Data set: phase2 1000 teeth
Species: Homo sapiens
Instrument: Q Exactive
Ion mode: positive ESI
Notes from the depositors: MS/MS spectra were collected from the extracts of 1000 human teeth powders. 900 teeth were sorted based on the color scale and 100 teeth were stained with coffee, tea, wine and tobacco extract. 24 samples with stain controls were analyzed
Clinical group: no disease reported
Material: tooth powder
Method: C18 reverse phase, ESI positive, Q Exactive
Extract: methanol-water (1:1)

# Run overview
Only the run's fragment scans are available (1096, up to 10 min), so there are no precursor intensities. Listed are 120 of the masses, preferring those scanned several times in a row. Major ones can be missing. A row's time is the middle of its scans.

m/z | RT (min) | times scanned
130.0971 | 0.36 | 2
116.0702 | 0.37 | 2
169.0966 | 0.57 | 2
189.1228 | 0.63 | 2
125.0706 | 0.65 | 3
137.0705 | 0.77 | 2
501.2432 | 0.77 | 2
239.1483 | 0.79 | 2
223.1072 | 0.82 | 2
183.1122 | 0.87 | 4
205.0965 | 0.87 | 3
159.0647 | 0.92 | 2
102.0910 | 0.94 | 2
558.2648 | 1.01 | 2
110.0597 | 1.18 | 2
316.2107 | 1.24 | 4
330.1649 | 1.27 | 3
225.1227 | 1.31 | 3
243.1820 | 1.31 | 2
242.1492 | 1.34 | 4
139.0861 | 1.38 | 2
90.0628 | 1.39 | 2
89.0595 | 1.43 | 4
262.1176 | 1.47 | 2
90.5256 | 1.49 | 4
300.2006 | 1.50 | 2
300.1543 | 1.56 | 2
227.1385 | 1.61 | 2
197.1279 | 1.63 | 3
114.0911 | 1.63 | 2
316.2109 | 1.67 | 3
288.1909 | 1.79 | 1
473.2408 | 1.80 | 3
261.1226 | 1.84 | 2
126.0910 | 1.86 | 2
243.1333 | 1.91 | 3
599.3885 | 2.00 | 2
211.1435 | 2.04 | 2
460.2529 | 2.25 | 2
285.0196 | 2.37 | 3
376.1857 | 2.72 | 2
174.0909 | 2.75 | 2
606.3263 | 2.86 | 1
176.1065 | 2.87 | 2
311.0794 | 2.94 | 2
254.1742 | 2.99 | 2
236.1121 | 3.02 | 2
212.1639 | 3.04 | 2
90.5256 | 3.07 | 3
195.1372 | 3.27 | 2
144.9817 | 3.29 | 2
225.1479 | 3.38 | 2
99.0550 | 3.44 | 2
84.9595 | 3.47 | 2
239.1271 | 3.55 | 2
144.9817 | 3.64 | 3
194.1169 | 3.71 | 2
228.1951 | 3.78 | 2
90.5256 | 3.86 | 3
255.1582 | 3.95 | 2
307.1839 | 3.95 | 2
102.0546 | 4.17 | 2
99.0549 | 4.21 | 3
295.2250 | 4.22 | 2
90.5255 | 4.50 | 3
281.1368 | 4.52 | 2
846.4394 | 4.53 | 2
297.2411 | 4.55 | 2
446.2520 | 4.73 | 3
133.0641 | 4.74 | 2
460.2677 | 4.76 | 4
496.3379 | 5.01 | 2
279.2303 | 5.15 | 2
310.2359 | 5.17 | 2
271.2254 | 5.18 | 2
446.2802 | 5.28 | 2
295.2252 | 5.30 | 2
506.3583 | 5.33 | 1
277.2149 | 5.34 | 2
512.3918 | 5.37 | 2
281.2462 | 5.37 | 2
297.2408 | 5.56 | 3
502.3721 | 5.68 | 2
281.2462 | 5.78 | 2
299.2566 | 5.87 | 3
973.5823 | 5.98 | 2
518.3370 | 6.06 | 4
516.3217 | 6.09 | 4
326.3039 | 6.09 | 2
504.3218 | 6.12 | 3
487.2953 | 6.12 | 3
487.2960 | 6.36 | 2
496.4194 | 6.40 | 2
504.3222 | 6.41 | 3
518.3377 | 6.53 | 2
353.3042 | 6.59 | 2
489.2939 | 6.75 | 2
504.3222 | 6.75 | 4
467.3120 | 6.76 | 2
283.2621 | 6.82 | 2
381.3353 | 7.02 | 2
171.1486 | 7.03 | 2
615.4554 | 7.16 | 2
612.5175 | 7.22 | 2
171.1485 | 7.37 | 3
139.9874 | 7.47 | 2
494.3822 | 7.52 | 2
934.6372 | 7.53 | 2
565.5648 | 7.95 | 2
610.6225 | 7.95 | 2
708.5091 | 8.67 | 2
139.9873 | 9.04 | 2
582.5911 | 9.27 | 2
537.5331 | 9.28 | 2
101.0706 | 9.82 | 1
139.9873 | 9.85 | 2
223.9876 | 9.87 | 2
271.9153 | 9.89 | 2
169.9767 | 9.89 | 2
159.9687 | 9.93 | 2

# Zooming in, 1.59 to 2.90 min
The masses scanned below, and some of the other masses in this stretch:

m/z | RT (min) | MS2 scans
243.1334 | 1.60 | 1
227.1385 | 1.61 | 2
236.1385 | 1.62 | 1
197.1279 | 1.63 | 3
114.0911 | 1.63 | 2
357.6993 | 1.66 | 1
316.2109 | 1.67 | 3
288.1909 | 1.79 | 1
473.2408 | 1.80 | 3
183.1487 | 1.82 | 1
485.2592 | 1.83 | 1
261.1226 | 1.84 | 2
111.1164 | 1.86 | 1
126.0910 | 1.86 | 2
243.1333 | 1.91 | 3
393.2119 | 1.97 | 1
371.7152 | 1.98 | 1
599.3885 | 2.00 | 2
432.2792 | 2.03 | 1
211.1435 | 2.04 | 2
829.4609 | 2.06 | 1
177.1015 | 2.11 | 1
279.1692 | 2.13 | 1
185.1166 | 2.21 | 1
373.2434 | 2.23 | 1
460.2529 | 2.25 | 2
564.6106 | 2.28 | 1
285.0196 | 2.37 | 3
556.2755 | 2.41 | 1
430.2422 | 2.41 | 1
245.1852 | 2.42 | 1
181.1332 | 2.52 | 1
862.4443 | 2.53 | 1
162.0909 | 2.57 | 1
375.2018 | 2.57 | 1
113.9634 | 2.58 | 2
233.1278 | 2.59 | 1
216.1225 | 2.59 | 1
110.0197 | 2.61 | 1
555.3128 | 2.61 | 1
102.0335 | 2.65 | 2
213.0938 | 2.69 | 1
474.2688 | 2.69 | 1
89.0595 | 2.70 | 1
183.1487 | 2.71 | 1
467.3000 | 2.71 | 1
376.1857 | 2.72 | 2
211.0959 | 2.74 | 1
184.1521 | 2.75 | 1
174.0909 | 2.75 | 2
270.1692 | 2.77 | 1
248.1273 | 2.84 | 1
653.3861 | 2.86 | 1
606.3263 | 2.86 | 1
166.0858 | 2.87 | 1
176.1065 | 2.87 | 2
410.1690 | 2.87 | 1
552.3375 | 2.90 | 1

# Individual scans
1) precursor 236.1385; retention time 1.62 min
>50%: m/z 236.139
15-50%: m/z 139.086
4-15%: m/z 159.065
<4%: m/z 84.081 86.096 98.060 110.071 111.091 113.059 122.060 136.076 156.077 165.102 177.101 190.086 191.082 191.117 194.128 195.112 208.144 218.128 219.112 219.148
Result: Composition C12H18N3O2+; not identified further. Confidence 0.91.
Fragment ions: 98.060 = C5H8NO+ | 110.071 = C5H8N3+ | 111.091 = C6H11N2+ | 136.076 = C8H10NO+ | 139.086 = C7H11N2O+ loss of C5H7NO | 177.101 = C10H13N2O+ loss of C2H5NO | 219.112 = C12H15N2O2+ loss of NH3 | 236.139 = precursor

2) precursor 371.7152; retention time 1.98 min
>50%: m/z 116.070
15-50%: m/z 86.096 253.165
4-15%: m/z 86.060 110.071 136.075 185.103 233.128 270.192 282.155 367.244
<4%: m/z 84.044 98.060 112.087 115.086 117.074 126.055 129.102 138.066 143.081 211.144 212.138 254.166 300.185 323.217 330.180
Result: Fragments with one fitting formula: 136.075 C8H10NO+, 116.070 C5H10NO2+, 110.071 C5H8N3+, 86.096 C5H12N+. No confident formula. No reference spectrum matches.

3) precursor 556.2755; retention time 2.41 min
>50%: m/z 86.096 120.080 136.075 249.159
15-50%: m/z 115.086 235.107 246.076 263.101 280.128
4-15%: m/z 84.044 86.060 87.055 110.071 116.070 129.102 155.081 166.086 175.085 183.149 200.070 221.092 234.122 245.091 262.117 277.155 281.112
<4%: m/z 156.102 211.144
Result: Likely formula C28H37N5O7 ([M+H]+, ion C28H38N5O7+). Confidence 0.94.
Structure candidates for C28H37N5O7 [M+H]+, most likely first: CCC(C)C(N)C(=O)NC(Cc1ccc(O)cc1)C(=O)NC(CC(N)=O)C(=O)NC(Cc1ccccc1)C(=O)O (in silico) 0.12 | none of these 0.88
Fragment ions: 84.044 = C4H6NO+ | 86.060 = C4H8NO+ | 86.096 = C5H12N+ | 87.055 = C3H7N2O+ | 110.071 = C5H8N3+ | 115.086 = C5H11N2O+ | 116.070 = C5H10NO2+ | 120.080 = C8H10N+ | 129.102 = C6H13N2O+ | 136.075 = C8H10NO+ | 155.081 = C7H11N2O2+ | 166.086 = C9H12NO2+ | 175.085 = C10H11N2O+ | 183.149 = C10H19N2O+ | 200.070 = C12H10NO2+ | 221.092 = C11H13N2O3+ | 234.122 = C12H16N3O2+ | 235.107 = C12H15N2O3+ | 245.091 = C13H13N2O3+ | 246.076 = C13H12NO4+ | 249.159 = C14H21N2O2+ | 262.117 = C13H16N3O3+ | 263.101 = C13H15N2O4+ | 280.128 = C13H18N3O4+ | 281.112 = C13H17N2O5+

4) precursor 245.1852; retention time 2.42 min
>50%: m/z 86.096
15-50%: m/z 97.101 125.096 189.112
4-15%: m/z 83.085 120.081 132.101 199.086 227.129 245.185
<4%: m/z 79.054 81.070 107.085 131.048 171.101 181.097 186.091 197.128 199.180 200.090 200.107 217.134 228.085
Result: Likely formula C12H24N2O3 ([M+H]+, ion C12H25N2O3+). Confidence 0.97.
Structure candidates for C12H24N2O3 [M+H]+, most likely first: Leucylleucine, CC(C)CC(N)C(=O)NC(CC(C)C)C(=O)O 0.17 | H-Leu-Ile-OH, CCC(C)C(NC(=O)C(N)CC(C)C)C(=O)O 0.06 | Isoleucylisoleucine, CCC(C)C(N)C(=O)NC(C(=O)O)C(C)CC 0.03 | none of these 0.74
Fragment ions: 83.085 = C6H11+ | 86.096 = C5H12N+ | 97.101 = C7H13+ | 120.081 = C8H10N+ | 125.096 = C8H13O+ | 132.101 = C6H14NO2+ | 245.185 = precursor

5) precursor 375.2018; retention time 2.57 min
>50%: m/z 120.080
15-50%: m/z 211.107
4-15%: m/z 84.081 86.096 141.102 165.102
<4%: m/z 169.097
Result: Tentative composition C19H27N4O4+. Confidence 0.66.
Structure candidates for C19H26N4O4 [M+H]+, most likely first: CC(C)CC1NC(=O)C(CC(=O)NC(Cc2ccccc2)C(N)=O)NC1=O (in silico) 0.13 | none of these 0.87
Fragment ions: 84.081 = C5H10N+ | 86.096 = C5H12N+ | 120.080 = C8H10N+ | 141.102 = C7H13N2O+ | 165.102 = C9H13N2O+ | 211.107 = C10H15N2O3+

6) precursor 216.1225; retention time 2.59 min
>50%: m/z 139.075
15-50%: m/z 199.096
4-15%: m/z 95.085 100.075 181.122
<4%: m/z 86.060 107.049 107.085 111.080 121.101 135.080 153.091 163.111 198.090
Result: Composition C10H18NO4+; not identified further. Confidence 1.00.
Fragment ions: 95.085 = C7H11+ | 139.075 = C8H11O2+ loss of C2H7NO2 | 199.096 = C10H15O4+ loss of NH3

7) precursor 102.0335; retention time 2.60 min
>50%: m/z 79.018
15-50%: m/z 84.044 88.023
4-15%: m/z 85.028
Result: No confident formula. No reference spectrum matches.

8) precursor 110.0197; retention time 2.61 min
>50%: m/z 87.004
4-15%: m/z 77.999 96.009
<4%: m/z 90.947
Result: Reads as inorganic or metal-containing ion. Confidence 0.92.

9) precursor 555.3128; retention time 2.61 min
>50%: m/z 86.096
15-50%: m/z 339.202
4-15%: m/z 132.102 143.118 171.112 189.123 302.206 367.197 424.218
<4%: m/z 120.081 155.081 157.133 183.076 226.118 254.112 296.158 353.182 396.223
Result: Likely formula C25H42N6O8 ([M+H]+, ion C25H43N6O8+). Confidence 0.74.
Fragment ions: 86.096 = C5H12N+ | 132.102 = C6H14NO2+ | 143.118 = C7H15N2O+ | 171.112 = C8H15N2O2+ | 189.123 = C8H17N2O3+ | 302.206 = C14H28N3O4+ | 367.197 = C17H27N4O5+ | 424.218 = C19H30N5O6+

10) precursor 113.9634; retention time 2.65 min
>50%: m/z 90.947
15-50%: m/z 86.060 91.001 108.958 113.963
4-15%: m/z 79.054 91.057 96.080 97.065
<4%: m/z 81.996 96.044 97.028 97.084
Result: No confident formula. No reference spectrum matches.

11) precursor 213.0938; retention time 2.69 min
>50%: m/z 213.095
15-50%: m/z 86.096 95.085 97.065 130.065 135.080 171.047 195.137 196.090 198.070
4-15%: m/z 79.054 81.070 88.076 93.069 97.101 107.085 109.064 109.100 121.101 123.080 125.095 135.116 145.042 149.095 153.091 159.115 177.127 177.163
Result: Neutral losses: C3H6 to 171.047. Fragments with one fitting formula: 135.116 C10H15+, 135.080 C9H11O+, 121.101 C9H13+, 109.100 C8H13+, 107.085 C8H11+, 97.101 C7H13+, 97.065 C6H9O+, 95.085 C7H11+, 93.069 C7H9+, 88.076 C4H10NO+, 81.070 C6H9+, 79.054 C6H7+. No confident formula. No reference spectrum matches.

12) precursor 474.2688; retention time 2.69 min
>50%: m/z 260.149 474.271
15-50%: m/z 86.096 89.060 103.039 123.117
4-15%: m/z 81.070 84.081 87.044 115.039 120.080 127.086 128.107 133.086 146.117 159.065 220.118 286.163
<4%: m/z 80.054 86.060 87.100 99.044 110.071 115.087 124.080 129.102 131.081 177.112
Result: Likely formula C23H39NO9 ([M+H]+, ion C23H40NO9+). A better scan would help confirm this. Confidence 0.84.
Structure candidates for C23H39NO9 [M+H]+, most likely first: COC(=O)CCC(=O)OCCOCCN1C(C)(C)CC(OC(=O)CCC(=O)OC)CC1(C)C (in silico) 0.18 | none of these 0.82
Fragment ions: 81.070 = C6H9+ | 84.081 = C5H10N+ | 86.096 = C5H12N+ | 87.044 = C4H7O2+ | 89.060 = C4H9O2+ | 103.039 = C4H7O3+ | 115.039 = C5H7O3+ | 120.080 = C8H10N+ | 123.117 = C9H15+ | 128.107 = C7H14NO+ | 133.086 = C6H13O3+ | 146.117 = C7H16NO2+ | 159.065 = C7H11O4+ | 220.118 = C9H18NO5+ | 260.149 = C12H22NO5+ | 474.271 = precursor

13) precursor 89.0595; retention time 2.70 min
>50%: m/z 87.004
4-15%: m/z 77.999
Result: Tentative composition C4H9O2+. A better scan would help confirm this.

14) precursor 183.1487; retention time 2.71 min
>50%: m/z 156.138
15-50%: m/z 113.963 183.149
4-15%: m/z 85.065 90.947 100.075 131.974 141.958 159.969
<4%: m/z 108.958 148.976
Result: Likely formula C10H18N2O ([M+H]+, ion C10H19N2O+). Confidence 0.89.
Fragment ions: 85.065 = C5H9O+ loss of C5H10N2 | 100.075 = C5H10NO+ loss of C5H9N | 156.138 = C9H18NO+ loss of HCN | 183.149 = precursor

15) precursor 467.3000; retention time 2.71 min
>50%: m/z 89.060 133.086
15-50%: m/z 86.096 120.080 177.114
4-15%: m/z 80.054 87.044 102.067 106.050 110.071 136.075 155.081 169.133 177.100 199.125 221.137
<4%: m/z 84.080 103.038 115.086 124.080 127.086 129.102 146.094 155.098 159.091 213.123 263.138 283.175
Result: Fragments with one fitting formula: 155.081 C7H11N2O2+, 136.075 C8H10NO+, 133.086 C6H13O3+, 120.080 C8H10N+, 110.071 C5H8N3+, 106.050 C3H8NO3+, 89.060 C4H9O2+, 87.044 C4H7O2+, 86.096 C5H12N+. No confident formula. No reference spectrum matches.

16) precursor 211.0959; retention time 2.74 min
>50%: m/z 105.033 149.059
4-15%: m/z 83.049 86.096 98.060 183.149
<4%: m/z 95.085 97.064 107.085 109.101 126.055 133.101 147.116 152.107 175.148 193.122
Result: No confident formula. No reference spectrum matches.

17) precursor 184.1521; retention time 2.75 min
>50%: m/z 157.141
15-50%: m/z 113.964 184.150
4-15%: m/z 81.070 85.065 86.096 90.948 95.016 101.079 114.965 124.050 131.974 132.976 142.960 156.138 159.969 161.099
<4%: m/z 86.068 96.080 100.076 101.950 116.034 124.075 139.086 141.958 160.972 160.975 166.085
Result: Composition C10H19N2O+; not identified further. The selected precursor is its M+1 isotope peak.

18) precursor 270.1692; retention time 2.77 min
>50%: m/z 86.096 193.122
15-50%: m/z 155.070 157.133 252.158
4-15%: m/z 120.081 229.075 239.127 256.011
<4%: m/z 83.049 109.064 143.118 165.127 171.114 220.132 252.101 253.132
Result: Composition C14H24NO4+; not identified further. Confidence 0.96.
Fragment ions: 86.096 = C5H12N+ | 120.081 = C8H10N+ | 155.070 = C8H11O3+ | 193.122 = C12H17O2+ loss of C2H7NO2 | 239.127 = C13H19O4+ loss of CH5N | 252.158 = C14H22NO3+ loss of H2O

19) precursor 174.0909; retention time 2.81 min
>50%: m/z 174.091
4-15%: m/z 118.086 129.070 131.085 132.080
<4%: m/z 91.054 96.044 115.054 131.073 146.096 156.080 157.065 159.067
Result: Likely formula C11H11NO ([M+H]+, ion C11H12NO+). Confidence 0.73.
Fragment ions: 91.054 = C7H7+ loss of C4H5NO | 96.044 = C5H6NO+ loss of C6H6 | 115.054 = C9H7+ loss of C2H5NO | 129.070 = C10H9+ loss of CH3NO | 131.085 = C10H11+ loss of HNCO | 132.080 = C9H10N+ loss of C2H2O | 146.096 = C10H12N+ loss of CO | 156.080 = C11H10N+ loss of H2O | 157.065 = C11H9O+ loss of NH3 | 159.067 = C10H9NO+• | 174.091 = precursor

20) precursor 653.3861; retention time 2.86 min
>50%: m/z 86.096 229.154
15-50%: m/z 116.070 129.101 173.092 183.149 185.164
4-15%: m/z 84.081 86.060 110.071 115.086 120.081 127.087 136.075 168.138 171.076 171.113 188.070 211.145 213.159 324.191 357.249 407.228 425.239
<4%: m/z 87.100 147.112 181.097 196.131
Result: Tentative composition C31H53N6O9+. Confidence 0.63.
Fragment ions: 84.081 = C5H10N+ | 86.060 = C4H8NO+ | 86.096 = C5H12N+ | 110.071 = C5H8N3+ | 115.086 = C5H11N2O+ | 116.070 = C5H10NO2+ | 120.081 = C8H10N+ | 127.087 = C6H11N2O+ | 129.101 = C6H13N2O+ | 136.075 = C8H10NO+ | 168.138 = C10H18NO+ | 171.076 = C7H11N2O3+ | 171.113 = C8H15N2O2+ | 173.092 = C7H13N2O3+ | 183.149 = C10H19N2O+ | 185.164 = C10H21N2O+ | 188.070 = C11H10NO2+ | 213.159 = C11H21N2O2+ | 229.154 = C11H21N2O3+ | 324.191 = C16H26N3O4+ | 357.249 = C17H33N4O4+ | 425.239 = C20H33N4O6+

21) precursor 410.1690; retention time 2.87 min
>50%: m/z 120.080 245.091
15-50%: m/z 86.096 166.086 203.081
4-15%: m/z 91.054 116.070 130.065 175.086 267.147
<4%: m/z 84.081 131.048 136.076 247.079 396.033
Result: Likely formula C22H23N3O5 ([M+H]+, ion C22H24N3O5+). Confidence 0.80.
Structure candidates for C22H23N3O5 [M+H]+, most likely first: O=C(CC1NC(=O)C(Cc2ccccc2)NC1=O)NC(Cc1ccccc1)C(=O)O (in silico) 0.17 | none of these 0.83
Fragment ions: 86.096 = C5H12N+ | 91.054 = C7H7+ | 116.070 = C5H10NO2+ | 120.080 = C8H10N+ | 130.065 = C9H8N+ | 166.086 = C9H12NO2+ | 175.086 = C10H11N2O+ | 203.081 = C11H11N2O2+ | 245.091 = C13H13N2O3+ | 267.147 = C17H19N2O+

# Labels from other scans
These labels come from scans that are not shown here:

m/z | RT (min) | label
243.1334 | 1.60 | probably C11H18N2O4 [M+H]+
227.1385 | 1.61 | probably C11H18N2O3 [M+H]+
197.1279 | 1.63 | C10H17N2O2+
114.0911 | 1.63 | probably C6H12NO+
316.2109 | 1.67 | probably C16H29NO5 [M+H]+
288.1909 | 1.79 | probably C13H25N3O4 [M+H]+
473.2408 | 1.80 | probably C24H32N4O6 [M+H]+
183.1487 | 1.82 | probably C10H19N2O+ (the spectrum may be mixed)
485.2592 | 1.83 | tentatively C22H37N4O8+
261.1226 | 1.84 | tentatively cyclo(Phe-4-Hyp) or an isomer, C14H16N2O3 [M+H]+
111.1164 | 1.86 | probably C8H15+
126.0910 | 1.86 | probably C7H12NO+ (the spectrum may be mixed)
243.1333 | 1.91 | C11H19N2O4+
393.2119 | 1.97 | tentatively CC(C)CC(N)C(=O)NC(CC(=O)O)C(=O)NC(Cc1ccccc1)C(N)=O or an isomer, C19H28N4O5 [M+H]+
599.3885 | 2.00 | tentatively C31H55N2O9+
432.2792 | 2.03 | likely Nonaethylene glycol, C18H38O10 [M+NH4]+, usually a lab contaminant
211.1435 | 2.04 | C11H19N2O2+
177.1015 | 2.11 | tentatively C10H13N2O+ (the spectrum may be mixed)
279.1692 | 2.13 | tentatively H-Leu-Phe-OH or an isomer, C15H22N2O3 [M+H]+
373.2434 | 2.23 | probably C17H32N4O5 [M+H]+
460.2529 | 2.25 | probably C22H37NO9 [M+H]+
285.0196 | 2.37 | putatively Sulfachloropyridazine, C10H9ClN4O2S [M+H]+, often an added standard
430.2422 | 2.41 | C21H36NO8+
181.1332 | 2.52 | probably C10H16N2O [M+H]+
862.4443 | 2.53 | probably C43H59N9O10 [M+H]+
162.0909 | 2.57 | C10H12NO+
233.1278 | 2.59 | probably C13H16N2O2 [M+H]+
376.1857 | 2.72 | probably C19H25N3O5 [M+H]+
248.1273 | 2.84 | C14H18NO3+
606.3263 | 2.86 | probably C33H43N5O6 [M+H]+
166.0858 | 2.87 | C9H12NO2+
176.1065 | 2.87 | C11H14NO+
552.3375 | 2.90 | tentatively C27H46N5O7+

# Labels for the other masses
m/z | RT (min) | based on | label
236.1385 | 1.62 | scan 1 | C12H18N3O2+
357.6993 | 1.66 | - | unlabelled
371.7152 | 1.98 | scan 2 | unlabelled
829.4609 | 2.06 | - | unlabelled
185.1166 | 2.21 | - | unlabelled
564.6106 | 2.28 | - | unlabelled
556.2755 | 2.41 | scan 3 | probably C28H37N5O7 [M+H]+
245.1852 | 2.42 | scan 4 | probably C12H24N2O3 [M+H]+
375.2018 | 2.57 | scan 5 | tentatively C19H27N4O4+
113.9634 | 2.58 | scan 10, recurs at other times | unlabelled (perhaps background, or a peak's tail)
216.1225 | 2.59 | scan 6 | C10H18NO4+
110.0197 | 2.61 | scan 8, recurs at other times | probably an inorganic or metal-containing ion (perhaps background, or a peak's tail)
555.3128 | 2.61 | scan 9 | probably C25H42N6O8 [M+H]+
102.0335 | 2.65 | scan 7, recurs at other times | unlabelled (perhaps background, or a peak's tail)
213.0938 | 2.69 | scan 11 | unlabelled
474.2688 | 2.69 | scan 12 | probably C23H39NO9 [M+H]+
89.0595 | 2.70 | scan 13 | tentatively C4H9O2+
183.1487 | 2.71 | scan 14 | probably C10H18N2O [M+H]+
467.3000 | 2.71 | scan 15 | unlabelled
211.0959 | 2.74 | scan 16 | unlabelled
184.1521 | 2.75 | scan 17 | perhaps an isotope peak of C10H19N2O+
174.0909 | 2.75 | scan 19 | probably C11H11NO [M+H]+
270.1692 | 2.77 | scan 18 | C14H24NO4+
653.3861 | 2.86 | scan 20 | tentatively C31H53N6O9+
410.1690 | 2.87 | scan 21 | probably C22H23N3O5 [M+H]+